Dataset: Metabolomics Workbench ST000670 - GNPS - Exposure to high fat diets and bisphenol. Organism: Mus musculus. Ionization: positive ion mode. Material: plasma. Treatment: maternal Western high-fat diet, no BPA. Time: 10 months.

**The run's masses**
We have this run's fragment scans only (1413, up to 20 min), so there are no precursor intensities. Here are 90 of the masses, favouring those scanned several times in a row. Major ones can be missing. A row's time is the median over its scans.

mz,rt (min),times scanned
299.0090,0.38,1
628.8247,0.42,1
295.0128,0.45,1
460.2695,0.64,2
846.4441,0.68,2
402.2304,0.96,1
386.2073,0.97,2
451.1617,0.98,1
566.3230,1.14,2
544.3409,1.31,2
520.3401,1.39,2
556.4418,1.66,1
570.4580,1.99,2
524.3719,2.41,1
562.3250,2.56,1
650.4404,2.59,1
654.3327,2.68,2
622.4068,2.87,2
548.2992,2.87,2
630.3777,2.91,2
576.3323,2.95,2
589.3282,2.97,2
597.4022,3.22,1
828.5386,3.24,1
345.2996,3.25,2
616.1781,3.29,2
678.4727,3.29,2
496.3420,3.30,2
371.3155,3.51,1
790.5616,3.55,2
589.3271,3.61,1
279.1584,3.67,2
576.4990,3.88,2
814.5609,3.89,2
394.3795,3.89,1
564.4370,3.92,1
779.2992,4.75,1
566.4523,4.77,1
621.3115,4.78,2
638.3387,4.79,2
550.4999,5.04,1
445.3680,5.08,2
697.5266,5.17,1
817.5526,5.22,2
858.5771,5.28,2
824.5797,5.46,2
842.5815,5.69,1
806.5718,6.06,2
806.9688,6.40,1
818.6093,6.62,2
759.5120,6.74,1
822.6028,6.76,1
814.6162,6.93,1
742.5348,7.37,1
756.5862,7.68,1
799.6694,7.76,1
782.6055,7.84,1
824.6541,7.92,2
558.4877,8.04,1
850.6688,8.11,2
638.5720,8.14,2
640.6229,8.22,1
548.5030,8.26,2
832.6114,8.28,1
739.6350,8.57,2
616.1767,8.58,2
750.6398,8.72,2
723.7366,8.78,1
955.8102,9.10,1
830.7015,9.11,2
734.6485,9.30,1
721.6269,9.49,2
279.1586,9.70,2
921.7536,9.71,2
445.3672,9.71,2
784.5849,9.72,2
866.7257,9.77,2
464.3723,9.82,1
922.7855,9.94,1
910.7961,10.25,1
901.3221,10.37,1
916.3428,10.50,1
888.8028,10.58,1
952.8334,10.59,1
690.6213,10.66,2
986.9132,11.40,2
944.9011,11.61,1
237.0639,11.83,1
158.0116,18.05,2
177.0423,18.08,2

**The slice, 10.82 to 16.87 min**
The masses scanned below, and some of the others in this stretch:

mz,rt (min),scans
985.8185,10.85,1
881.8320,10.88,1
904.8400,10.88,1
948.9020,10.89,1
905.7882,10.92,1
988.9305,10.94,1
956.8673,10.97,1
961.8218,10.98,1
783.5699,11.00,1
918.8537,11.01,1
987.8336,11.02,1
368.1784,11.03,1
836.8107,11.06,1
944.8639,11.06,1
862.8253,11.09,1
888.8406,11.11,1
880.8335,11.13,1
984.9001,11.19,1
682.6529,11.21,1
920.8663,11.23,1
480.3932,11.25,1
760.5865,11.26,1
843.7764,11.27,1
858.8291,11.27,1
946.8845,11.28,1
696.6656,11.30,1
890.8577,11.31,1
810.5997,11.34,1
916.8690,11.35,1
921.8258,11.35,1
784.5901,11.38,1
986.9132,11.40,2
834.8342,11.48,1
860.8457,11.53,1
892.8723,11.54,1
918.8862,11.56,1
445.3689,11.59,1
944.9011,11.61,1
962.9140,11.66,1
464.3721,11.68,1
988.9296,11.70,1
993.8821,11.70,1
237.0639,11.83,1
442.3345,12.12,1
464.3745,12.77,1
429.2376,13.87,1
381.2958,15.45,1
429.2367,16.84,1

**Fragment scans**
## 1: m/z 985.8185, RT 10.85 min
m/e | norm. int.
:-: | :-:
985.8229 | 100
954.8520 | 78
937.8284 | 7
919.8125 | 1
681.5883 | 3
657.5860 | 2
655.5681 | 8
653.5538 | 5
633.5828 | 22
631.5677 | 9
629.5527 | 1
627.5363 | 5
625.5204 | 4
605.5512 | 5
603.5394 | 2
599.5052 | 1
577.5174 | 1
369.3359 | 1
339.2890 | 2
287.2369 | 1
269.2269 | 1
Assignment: Tentative composition C63H110NaO6+. This ion alone may not settle the call.

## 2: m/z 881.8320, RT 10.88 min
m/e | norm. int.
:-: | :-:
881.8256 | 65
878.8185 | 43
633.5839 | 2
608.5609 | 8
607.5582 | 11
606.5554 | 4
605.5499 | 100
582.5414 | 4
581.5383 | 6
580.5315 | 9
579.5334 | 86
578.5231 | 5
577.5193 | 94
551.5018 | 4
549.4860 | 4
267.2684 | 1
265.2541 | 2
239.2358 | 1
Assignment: Tentative composition C54H109N2O6+. This ion alone may not settle the call.

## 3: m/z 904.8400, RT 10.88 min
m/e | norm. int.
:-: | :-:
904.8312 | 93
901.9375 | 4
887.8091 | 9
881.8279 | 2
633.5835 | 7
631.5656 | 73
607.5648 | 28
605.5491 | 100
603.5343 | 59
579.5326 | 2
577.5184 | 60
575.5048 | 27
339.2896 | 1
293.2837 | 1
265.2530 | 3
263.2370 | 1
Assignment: C57H110NO6+; most likely C57H106O6 as [M+NH4]+. No structure assigned.

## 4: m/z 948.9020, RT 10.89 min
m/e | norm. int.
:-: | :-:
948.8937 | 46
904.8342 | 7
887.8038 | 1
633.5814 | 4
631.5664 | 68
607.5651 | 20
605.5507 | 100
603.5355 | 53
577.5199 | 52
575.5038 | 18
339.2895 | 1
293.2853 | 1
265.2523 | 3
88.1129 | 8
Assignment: C60H118NO6+; most likely C60H114O6 as [M+NH4]+. No structure assigned. Class: Glycerolipids.

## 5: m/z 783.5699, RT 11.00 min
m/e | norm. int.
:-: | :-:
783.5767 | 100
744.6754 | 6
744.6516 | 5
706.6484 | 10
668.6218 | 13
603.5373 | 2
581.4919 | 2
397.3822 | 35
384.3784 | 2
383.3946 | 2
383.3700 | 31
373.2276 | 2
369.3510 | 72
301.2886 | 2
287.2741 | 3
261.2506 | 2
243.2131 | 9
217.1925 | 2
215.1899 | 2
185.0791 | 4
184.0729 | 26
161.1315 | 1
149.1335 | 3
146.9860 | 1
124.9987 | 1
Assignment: Tentatively the lipid PC 36:4 (C44H80NO8P, [M+H]+). What was isolated is the M+1 isotope of that ion.

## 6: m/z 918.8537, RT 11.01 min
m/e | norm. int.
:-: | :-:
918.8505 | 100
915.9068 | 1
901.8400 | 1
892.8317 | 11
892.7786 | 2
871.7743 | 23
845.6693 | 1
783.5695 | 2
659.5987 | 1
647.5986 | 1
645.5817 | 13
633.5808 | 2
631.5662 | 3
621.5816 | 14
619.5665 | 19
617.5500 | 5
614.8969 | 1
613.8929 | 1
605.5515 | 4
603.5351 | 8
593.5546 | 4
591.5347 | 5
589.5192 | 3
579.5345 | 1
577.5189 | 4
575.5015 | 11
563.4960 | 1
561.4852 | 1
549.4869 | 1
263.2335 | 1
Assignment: Ion formula C58H112NO6+; adduct and structure open. Class: Glycerolipids.

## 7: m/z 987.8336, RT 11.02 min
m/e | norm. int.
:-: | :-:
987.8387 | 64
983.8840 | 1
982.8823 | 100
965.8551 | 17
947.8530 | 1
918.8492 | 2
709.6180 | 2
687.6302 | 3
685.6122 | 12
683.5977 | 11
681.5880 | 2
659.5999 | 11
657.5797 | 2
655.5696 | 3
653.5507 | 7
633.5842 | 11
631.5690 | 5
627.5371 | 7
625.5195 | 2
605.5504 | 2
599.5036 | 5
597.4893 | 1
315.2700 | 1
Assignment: Ion formula C63H112NaO6+; adduct and structure open. This ion alone may not settle the call. Much of the strong signal is not assigned to this ion.

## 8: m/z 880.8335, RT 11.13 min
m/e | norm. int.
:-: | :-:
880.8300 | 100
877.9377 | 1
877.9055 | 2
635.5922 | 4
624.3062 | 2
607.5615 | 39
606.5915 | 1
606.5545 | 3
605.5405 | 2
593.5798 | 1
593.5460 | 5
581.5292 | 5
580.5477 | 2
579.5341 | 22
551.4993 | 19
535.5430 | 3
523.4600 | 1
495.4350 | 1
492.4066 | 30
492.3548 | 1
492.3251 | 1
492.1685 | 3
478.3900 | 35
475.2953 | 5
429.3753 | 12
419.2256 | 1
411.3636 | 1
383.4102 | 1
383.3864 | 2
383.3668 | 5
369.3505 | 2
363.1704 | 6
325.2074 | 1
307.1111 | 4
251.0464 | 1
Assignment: Ion formula C55H110NO6+; adduct and structure open. Class: Glycerolipids.

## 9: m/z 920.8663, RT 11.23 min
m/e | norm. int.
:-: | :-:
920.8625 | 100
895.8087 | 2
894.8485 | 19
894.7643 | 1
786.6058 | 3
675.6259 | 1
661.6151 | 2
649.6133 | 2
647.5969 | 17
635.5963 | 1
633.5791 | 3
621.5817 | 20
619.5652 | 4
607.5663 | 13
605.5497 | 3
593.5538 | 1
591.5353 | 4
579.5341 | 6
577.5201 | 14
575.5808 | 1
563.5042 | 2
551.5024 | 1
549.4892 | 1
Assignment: Ion formula C58H114NO6+; adduct and structure open. Class: Glycerolipids.

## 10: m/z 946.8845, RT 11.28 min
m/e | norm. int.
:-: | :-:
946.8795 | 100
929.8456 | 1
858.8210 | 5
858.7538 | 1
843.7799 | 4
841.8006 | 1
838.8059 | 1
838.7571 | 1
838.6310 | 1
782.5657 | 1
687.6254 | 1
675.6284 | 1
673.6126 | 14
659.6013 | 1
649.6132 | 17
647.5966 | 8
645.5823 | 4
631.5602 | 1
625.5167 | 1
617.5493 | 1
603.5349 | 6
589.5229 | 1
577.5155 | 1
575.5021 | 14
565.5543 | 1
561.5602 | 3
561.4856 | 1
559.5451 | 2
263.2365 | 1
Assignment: Ion formula C60H116NO6+; adduct and structure open. Class: Glycerolipids.

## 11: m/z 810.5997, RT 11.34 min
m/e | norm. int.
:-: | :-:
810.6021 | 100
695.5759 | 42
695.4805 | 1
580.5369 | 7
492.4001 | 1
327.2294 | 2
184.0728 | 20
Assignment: C46H85NO8P+; most likely C46H84NO8P as [M+H]+. No structure assigned. Class: Glycerophospholipids.

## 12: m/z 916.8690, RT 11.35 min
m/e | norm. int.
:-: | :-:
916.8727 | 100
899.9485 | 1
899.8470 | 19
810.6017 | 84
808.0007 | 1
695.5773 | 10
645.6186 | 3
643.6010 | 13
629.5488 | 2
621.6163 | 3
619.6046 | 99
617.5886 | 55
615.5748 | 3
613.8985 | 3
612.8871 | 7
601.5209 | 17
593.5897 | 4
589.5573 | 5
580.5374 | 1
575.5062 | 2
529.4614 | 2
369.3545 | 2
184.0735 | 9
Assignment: Tentative composition C59H114NO5+.

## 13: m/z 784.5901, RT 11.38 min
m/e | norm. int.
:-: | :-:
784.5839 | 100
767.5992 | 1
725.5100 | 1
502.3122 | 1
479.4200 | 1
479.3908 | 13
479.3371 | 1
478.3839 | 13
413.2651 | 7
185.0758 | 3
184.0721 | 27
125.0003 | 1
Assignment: C44H83NO8P+; most likely C44H82NO8P as [M+H]+. No structure assigned. Class: Glycerophospholipids.

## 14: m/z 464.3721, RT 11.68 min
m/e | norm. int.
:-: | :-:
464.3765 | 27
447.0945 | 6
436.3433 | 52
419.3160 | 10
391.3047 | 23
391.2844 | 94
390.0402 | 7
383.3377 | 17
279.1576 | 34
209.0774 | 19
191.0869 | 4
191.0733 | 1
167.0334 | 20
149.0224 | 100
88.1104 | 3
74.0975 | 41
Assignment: Ion formula C28H50NO4+; adduct and structure open. Class: Benzene and substituted derivatives.

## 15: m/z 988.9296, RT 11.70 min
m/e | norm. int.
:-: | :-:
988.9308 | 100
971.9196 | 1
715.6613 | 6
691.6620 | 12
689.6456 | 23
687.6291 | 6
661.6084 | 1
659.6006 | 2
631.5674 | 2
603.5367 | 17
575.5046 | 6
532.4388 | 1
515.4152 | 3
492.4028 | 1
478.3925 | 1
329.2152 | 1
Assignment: [M+NH4]+ of TG 60:2, C63H118O6 (rule-based lipid annotation).

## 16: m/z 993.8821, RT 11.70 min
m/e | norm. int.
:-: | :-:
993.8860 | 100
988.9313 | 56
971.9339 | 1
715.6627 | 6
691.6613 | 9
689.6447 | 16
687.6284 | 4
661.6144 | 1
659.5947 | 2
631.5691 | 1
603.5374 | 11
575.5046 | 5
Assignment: Comes out with scan 15, and together they fit one molecule, C63H118O6, as [M+NH4]+ there and [M+Na]+ here. The ion is then C63H118NaO6+.

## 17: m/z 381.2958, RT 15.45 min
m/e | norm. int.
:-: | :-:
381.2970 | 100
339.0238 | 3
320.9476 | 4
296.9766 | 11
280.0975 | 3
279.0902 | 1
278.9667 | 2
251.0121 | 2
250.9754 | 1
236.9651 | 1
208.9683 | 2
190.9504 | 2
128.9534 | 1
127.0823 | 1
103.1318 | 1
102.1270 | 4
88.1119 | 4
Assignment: Small ions: 102.1270 C6H16N+, 88.1119 C5H14N+. No confident formula. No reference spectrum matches.

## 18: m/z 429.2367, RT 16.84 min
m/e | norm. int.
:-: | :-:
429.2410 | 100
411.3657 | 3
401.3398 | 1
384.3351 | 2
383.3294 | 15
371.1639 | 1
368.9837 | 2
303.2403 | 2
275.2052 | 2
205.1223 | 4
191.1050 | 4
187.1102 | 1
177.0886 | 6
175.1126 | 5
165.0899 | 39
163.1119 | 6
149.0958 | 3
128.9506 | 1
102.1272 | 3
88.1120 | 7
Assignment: Small ions: 102.1272 C6H16N+, 88.1120 C5H14N+. No confident formula. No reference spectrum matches.

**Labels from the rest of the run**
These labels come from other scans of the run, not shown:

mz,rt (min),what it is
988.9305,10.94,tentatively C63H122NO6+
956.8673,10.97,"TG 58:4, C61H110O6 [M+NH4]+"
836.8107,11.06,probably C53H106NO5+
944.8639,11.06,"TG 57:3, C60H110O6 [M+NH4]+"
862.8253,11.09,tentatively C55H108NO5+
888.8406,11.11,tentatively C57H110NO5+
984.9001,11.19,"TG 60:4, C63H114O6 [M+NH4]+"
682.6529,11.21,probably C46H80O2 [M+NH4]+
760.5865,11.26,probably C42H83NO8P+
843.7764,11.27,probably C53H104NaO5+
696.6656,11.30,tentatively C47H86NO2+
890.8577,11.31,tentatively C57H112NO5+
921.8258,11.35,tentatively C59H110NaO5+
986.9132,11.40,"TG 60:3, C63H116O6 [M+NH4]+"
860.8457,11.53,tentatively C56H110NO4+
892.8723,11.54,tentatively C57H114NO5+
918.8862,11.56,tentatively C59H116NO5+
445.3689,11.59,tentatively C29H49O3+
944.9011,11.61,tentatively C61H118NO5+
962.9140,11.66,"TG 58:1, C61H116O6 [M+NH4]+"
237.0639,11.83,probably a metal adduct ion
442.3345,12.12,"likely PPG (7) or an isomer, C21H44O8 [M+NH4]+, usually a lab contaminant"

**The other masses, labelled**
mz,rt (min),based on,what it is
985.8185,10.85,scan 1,tentatively C63H110NaO6+
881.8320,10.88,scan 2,tentatively C54H109N2O6+
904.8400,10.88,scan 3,probably C57H106O6 [M+NH4]+
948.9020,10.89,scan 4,probably C60H114O6 [M+NH4]+
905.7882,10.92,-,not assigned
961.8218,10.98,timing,probably [M+Na]+ of the molecule that gives 956.8673 (TG 58:4)
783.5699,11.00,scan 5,perhaps an isotope peak of C44H81NO8P+
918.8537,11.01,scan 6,C58H112NO6+
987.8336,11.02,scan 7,probably C63H112NaO6+ (the spectrum may be mixed)
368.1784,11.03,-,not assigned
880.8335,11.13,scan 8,C55H110NO6+
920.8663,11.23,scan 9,C58H114NO6+
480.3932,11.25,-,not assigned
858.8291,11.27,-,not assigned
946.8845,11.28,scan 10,C60H116NO6+
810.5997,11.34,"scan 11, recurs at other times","probably C46H84NO8P [M+H]+ (perhaps background, or a peak's tail)"
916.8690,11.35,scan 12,tentatively C59H114NO5+
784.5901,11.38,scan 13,probably C44H82NO8P [M+H]+
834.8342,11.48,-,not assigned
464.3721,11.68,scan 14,C28H50NO4+
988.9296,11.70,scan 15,"TG 60:2, C63H118O6 [M+NH4]+"
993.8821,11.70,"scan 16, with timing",probably [M+Na]+ of the molecule that gives 988.9296 (TG 60:2)
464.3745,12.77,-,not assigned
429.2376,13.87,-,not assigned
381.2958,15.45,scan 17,not assigned
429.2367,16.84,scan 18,not assigned

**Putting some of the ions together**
- At 10.97 min, 2 masses probably come from one molecule, TG 58:4 (C61H110O6): 956.8673 [M+NH4]+ and 961.8218 [M+Na]+.
- At 11.70 min, 2 masses probably come from one molecule, TG 60:2 (C63H118O6): 988.9296 [M+NH4]+ and 993.8821 [M+Na]+.